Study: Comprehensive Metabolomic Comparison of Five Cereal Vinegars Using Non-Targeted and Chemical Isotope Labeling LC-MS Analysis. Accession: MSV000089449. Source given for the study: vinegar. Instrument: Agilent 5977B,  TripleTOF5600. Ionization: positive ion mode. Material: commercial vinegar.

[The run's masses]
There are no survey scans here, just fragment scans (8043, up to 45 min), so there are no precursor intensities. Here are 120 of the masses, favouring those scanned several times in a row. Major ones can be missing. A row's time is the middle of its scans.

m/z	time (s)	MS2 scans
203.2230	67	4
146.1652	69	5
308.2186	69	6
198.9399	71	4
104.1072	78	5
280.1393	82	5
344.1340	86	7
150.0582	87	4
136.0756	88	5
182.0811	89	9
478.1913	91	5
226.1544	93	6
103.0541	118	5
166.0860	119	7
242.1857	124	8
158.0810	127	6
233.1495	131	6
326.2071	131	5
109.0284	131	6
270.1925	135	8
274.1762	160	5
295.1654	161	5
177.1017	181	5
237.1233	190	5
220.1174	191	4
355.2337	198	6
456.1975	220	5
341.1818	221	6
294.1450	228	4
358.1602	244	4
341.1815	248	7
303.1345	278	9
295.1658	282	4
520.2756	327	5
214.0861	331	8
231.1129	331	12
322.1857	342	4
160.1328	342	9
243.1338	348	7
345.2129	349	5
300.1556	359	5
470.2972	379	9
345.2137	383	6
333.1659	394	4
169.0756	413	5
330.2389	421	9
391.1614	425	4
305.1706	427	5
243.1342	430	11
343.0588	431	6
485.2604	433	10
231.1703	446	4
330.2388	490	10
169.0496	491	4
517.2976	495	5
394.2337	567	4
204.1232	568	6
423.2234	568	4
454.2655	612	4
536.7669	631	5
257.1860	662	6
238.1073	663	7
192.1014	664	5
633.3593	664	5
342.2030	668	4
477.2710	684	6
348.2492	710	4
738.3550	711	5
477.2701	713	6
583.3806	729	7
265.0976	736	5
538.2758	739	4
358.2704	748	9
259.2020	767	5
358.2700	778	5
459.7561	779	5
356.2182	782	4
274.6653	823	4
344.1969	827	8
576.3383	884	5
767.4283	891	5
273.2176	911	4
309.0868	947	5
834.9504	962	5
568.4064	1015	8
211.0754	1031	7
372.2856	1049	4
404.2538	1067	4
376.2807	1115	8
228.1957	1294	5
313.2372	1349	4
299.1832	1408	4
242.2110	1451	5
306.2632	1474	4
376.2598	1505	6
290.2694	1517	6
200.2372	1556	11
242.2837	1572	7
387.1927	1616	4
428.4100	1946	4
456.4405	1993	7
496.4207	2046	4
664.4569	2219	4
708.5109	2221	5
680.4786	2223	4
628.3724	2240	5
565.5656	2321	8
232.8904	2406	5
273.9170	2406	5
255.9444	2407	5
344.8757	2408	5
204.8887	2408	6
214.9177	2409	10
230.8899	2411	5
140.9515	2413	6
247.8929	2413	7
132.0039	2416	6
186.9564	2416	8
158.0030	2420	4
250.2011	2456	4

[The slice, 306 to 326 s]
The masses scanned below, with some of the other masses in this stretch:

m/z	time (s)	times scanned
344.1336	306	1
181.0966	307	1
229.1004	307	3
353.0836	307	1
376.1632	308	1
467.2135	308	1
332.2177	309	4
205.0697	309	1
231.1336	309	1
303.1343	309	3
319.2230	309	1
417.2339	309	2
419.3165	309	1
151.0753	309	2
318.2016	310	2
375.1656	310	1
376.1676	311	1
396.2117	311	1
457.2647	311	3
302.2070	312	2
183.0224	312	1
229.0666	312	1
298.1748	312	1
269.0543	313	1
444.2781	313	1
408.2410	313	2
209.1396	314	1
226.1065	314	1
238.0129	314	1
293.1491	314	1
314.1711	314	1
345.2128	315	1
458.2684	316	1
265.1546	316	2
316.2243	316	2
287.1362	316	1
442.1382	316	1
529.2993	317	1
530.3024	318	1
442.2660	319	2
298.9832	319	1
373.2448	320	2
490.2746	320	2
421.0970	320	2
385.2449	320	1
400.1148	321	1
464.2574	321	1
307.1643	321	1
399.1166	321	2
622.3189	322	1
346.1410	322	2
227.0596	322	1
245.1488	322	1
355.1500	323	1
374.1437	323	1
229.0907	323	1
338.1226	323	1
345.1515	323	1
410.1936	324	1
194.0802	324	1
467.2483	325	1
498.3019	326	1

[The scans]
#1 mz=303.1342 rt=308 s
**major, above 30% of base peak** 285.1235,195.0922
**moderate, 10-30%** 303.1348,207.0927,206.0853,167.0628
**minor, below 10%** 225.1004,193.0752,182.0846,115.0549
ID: Tentatively Aspergillspin B, OCC(O)C(O)CC(O)c1nccc2c1[nH]c1ccccc12 (C16H18N2O4, [M+H]+). Class: Harmala alkaloids.
Candidates for C16H18N2O4 [M+H]+, with the chance of each: Aspergillspin B, OCC(O)C(O)CC(O)c1nccc2c1[nH]c1ccccc12: 60% | something else: 40%
Fragment ions: 115.0549: C9H7+ | 195.0922: C13H11N2+ | 206.0853: C14H10N2+• | 207.0927: C14H11N2+ | 285.1235: C16H17N2O3+ loss of H2O | 303.1348: precursor

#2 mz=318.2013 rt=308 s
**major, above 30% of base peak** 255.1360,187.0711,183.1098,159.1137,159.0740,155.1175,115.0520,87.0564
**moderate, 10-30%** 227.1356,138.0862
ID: Ion formula probably C14H28N3O5+. This scan alone may not settle the call.

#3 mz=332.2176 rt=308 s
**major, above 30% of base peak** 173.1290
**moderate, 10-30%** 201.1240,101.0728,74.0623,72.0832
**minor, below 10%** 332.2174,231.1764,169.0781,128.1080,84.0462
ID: Ion C15H30N3O5+, likely [M+H]+ of C15H29N3O5; structure open. This scan alone may not settle the call.
Candidates for C15H29N3O5 [M+H]+, with the chance of each: Thr-Val-Leu, CC(C)CC(NC(=O)C(NC(=O)C(N)C(C)O)C(C)C)C(=O)O: 19% | Thr-Val-Ile, CCC(C)C(NC(=O)C(NC(=O)C(N)C(C)O)C(C)C)C(=O)O: 8% | something else: 73%
Fragment ions: 128.1080: C7H14NO+ | 173.1290: C8H17N2O2+ | 201.1240: C9H17N2O3+ | 332.2174: precursor

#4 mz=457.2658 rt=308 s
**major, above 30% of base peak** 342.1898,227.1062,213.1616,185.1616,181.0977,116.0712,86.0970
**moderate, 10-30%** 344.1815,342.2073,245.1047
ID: Ion C21H37N4O7+, likely [M+H]+ of C21H36N4O7; structure open.
Candidates for C21H36N4O7 [M+H]+, with the chance of each: CC(C)CC(NC(=O)C(N)C(C)C)C(=O)NC(CCC(=O)O)C(=O)N1CCCC1C(=O)O (in silico): 8% | CCC(C)C(NC(=O)C(N)C(C)C)C(=O)NC(CCC(=O)O)C(=O)N1CCCC1C(=O)O (in silico): 5% | something else: 87%
Fragment ions: 86.0970: C5H12N+ | 116.0712: C5H10NO2+ | 181.0977: C9H13N2O2+ | 227.1062: C15H15O2+ | 245.1047: C12H13N4O2+ | 342.1898: C15H26N4O5+• | 342.2073: C19H26N4O2+• | 344.1815: C15H26N3O6+

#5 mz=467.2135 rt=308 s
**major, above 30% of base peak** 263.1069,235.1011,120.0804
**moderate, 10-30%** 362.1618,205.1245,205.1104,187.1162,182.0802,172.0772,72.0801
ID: Low-mass fragments fit 120.0804 C8H10N+, 72.0801 C4H10N+. Commonly read as 120.0804 (phenylalanine immonium), though other structures fit.

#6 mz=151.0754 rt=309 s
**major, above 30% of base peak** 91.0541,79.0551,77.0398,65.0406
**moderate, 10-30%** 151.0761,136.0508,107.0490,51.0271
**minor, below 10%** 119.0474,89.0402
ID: Composition C9H11O2+; not identified further.
Fragment ions: 79.0551: C6H7+ loss of C3H4O2 | 91.0541: C7H7+ loss of C2H4O2 | 107.0490: C7H7O+ loss of C2H4O | 151.0761: precursor

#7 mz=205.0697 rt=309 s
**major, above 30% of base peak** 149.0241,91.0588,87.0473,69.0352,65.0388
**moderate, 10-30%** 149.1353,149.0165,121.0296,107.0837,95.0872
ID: Low-mass fragments fit 65.0388 C5H5+.

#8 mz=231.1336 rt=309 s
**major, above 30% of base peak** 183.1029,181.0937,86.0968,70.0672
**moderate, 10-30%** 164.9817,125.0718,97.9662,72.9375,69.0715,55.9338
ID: Composition C10H19N2O4+; not identified further. This scan alone may not settle the call. Much of the strong signal is not assigned to this ion.

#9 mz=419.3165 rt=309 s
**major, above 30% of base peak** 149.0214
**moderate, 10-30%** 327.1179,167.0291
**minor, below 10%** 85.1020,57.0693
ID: Ion C26H43O4+, likely [M+H]+ of C26H42O4; structure open. Much of the strong signal is not assigned to this ion.

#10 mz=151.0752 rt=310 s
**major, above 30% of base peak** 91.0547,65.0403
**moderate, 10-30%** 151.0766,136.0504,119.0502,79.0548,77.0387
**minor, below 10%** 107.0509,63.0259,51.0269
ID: Composition C9H11O2+; not identified further.
Fragment ions: 77.0387: C6H5+ loss of C3H6O2 | 79.0548: C6H7+ loss of C3H4O2 | 91.0547: C7H7+ loss of C2H4O2 | 119.0502: C8H7O+ loss of CH4O | 151.0766: precursor

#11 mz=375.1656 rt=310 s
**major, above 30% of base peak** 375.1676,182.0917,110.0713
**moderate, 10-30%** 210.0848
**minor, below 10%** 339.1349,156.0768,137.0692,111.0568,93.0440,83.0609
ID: Ion C18H23N4O5+, likely [M+H]+ of C18H22N4O5; structure open. Class: Polypeptides.
Candidates for C18H22N4O5 [M+H]+, with the chance of each: CC(O)C(=O)NC(Cc1cnc[nH]1)C(=O)NC(Cc1ccccc1)C(=O)O (in silico): 16% | something else: 84%
Fragment ions: 83.0609: C4H7N2+ | 93.0440: C5H5N2+ | 110.0713: C5H8N3+ | 156.0768: C6H10N3O2+ | 182.0917: C8H12N3O2+ | 375.1676: precursor

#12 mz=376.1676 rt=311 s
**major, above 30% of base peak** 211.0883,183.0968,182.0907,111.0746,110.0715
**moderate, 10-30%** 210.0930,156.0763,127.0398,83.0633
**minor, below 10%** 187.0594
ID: Ion formula probably C18H23N4O5+. What was isolated is the M+1 isotope of that ion.

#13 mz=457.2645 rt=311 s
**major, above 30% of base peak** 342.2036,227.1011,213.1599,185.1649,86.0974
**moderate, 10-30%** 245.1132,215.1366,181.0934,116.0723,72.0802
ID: Ion C21H37N4O7+, likely [M+H]+ of C21H36N4O7; structure open.
Candidates for C21H36N4O7 [M+H]+, with the chance of each: CC(C)CC(NC(=O)C(N)C(C)C)C(=O)NC(CCC(=O)O)C(=O)N1CCCC1C(=O)O (in silico): 8% | CCC(C)C(NC(=O)C(N)C(C)C)C(=O)NC(CCC(=O)O)C(=O)N1CCCC1C(=O)O (in silico): 5% | something else: 87%
Fragment ions: 72.0802: C4H10N+ | 86.0974: C5H12N+ | 181.0934: C4H13N4O4+ | 185.1649: C10H21N2O+ | 213.1599: C11H21N2O2+ | 245.1132: C10H17N2O5+ | 342.2036: C16H28N3O5+

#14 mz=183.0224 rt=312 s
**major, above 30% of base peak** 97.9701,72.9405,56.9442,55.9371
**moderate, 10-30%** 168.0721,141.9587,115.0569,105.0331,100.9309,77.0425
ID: Likely inorganic or metal-containing ion.

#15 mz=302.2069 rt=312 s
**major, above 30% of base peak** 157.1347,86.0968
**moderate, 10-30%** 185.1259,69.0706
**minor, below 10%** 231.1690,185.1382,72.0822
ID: [M+H]+ of C14H27N3O4; a weak lead is Ala-Ile-Val, CCC(C)C(NC(=O)C(C)N)C(=O)NC(C(=O)O)C(C)C or something close to it.
Fragment ions: 69.0706: C5H9+ | 86.0968: C5H12N+ | 157.1347: C8H17N2O+

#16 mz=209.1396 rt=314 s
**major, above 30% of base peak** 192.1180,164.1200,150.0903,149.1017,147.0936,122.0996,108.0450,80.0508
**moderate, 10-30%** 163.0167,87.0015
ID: Low-mass fragments fit 108.0450 C6H6NO+.

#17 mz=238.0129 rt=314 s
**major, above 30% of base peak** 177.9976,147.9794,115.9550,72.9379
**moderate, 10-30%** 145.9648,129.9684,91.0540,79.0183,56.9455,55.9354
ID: Likely inorganic or metal-containing ion.

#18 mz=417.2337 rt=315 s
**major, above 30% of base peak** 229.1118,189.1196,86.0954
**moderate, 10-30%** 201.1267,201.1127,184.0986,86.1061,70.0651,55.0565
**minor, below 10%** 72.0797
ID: Ion formula probably C18H33N4O7+. This scan alone may not settle the call.

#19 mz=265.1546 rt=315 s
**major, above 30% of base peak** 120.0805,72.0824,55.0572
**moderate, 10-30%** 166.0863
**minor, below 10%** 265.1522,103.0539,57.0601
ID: Ion formula probably C14H21N2O3+. The call may need more than this one scan. Much of the strong signal is not assigned to this ion.

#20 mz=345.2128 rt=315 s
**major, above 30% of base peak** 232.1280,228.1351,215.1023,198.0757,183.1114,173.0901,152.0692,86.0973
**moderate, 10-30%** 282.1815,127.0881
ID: [M+H]+ of C15H28N4O5; a weak lead is Ile-Asn-Val, CCC(C)C(N)C(=O)NC(CC(N)=O)C(=O)NC(C(=O)O)C(C)C or something close to it. Class: Polypeptides.
Candidates for C15H28N4O5 [M+H]+, with the chance of each: Ile-Asn-Val, CCC(C)C(N)C(=O)NC(CC(N)=O)C(=O)NC(C(=O)O)C(C)C: 38% | Leu-Asn-Val, CC(C)CC(N)C(=O)NC(CC(N)=O)C(=O)NC(C(=O)O)C(C)C: 7% | something else: 55%
Fragment ions: 86.0973: C5H12N+ | 152.0692: C6H8N4O+• | 198.0757: C9H12NO4+ | 215.1023: C9H15N2O4+ | 228.1351: C10H18N3O3+ | 282.1815: C14H24N3O3+ loss of CH5NO2

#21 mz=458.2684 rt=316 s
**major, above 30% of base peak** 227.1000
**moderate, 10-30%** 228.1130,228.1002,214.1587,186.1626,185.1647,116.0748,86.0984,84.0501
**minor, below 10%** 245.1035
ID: Ion C21H37N4O7+, likely [M+H]+ of C21H36N4O7; structure open. What was isolated is the M+1 isotope of that ion.

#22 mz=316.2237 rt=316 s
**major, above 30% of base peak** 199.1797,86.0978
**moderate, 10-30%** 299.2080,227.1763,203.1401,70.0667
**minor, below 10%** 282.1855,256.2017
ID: Ion formula probably C15H30N3O4+. The call may need more than this one scan.

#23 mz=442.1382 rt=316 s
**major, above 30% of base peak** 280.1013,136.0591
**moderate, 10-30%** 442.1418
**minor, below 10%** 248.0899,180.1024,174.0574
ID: Not annotated.

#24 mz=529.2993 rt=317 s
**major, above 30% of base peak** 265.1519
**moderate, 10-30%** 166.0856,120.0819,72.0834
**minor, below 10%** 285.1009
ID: Composition C28H41N4O6+; not identified further. Class: Carboxylic acids and derivatives.
Fragment ions: 120.0819: C8H10N+ | 265.1519: C9H21N4O5+

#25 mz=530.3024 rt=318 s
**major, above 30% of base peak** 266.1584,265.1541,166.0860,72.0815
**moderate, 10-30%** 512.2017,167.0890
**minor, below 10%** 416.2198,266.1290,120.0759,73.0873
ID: Ion formula probably C28H41N4O6+. What was isolated is the M+1 isotope of that ion.

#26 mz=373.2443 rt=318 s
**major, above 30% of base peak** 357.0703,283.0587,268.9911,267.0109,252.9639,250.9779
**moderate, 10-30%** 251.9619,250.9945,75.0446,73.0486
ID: Low-mass fragments fit 75.0446 C3H7O2+.

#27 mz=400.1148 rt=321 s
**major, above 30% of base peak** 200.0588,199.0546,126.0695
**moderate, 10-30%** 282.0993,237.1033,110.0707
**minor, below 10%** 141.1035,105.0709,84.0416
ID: Low-mass fragments fit 110.0707 C5H8N3+, 105.0709 C8H9+.

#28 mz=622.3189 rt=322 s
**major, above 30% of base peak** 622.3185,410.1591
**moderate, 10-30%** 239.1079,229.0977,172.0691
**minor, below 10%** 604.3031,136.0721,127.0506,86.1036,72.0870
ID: Low-mass fragments fit 127.0506 C5H7N2O2+.

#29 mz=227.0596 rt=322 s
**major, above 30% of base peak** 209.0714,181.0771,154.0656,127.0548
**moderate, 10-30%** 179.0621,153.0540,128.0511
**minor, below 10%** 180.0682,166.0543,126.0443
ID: Unknown.

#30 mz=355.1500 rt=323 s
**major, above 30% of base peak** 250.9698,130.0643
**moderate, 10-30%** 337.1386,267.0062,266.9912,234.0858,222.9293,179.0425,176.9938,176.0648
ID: Ion formula probably C16H23N2O7+. This ion alone may not settle the call.

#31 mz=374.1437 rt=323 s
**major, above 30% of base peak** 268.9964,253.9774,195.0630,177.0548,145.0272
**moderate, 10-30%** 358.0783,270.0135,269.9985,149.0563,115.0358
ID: Ion formula probably C16H24NO9+. Much of the strong signal is not assigned to this ion.

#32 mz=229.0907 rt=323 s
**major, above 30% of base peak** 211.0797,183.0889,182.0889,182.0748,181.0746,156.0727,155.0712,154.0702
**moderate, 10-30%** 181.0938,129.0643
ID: Precursor loses H2O to 211.0797. Low-mass fragments fit 155.0712 C8H11O3+.

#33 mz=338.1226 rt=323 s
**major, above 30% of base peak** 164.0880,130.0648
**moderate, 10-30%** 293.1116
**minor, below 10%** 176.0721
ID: Ion C16H20NO7+, likely [M+H]+ of C16H19NO7; structure open.
Candidates for C16H19NO7 [M+H]+, with the chance of each: Iaa-glucose, O=C(Cc1c[nH]c2ccccc12)OC1OC(CO)C(O)C(O)C1O: 40% | 1-DL-(Indole-3-acetyl)-myo-inositol, O=C(Cc1c[nH]c2ccccc12)OC1C(O)C(O)C(O)C(O)C1O: 6% | N-glucopyranosyl indole-3-acetic acid, O=C(O)Cc1cn(C2OC(CO)C(O)C(O)C2O)c2ccccc12: 4% | something else: 50%
Fragment ions: 130.0648: C9H8N+

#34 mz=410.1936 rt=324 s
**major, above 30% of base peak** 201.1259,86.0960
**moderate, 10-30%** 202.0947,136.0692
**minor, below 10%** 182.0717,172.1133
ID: Low-mass fragments fit 172.1133 C12H14N+, 86.0960 C5H12N+. Commonly read as 86.0960 (leucine or isoleucine immonium), though other structures fit.

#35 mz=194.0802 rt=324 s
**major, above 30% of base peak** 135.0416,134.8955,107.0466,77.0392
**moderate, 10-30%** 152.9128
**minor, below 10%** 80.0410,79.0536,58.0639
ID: Composition C10H12NO3+; not identified further. This scan alone may not settle the call. Much of the strong signal is not assigned to this ion.

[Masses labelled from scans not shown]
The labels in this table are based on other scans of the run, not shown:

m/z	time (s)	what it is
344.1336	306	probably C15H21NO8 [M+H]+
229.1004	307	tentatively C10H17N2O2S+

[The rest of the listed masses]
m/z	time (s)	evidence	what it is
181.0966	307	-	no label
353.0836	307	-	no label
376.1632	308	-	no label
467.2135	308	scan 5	no label
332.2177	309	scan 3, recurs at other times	probably C15H29N3O5 [M+H]+ (perhaps background, or a peak's tail)
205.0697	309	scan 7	no label
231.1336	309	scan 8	probably C10H19N2O4+ (the spectrum may be mixed)
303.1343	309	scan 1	tentatively Aspergillspin B, C16H18N2O4 [M+H]+
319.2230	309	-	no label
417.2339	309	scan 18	tentatively C18H33N4O7+
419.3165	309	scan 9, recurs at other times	probably C26H42O4 [M+H]+ (the spectrum may be mixed) (perhaps background, or a peak's tail)
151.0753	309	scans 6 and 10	C9H11O2+
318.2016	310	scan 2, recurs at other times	tentatively C14H28N3O5+ (perhaps background, or a peak's tail)
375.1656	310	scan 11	probably C18H22N4O5 [M+H]+
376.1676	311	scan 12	perhaps an isotope peak of C18H23N4O5+
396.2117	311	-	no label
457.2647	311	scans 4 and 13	probably C21H36N4O7 [M+H]+
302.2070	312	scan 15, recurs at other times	tentatively Ala-Ile-Val or an isomer, C14H27N3O4 [M+H]+ (perhaps background, or a peak's tail)
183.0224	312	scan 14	probably an inorganic or metal-containing ion
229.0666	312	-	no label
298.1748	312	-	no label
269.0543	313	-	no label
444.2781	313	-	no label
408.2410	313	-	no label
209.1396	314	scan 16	no label
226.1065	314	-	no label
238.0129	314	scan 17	probably an inorganic or metal-containing ion
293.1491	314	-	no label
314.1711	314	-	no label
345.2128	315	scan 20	tentatively Ile-Asn-Val or an isomer, C15H28N4O5 [M+H]+
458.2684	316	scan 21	perhaps an isotope peak of C21H37N4O7+
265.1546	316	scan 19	tentatively C14H21N2O3+ (the spectrum may be mixed)
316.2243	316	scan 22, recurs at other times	tentatively C15H30N3O4+ (perhaps background, or a peak's tail)
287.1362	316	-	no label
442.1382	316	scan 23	no label
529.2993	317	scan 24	C28H41N4O6+
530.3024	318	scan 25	perhaps an isotope peak of C28H41N4O6+
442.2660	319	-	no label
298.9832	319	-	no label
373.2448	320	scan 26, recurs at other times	no label (perhaps background, or a peak's tail)
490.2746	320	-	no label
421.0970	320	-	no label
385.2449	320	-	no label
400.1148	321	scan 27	no label
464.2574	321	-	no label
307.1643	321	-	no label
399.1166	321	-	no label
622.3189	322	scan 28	no label
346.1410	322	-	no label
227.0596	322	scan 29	no label
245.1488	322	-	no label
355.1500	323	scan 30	tentatively C16H23N2O7+
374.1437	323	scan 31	tentatively C16H24NO9+ (the spectrum may be mixed)
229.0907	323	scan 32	no label
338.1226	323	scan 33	probably C16H19NO7 [M+H]+
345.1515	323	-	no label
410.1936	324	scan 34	no label
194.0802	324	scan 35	probably C10H12NO3+ (the spectrum may be mixed)
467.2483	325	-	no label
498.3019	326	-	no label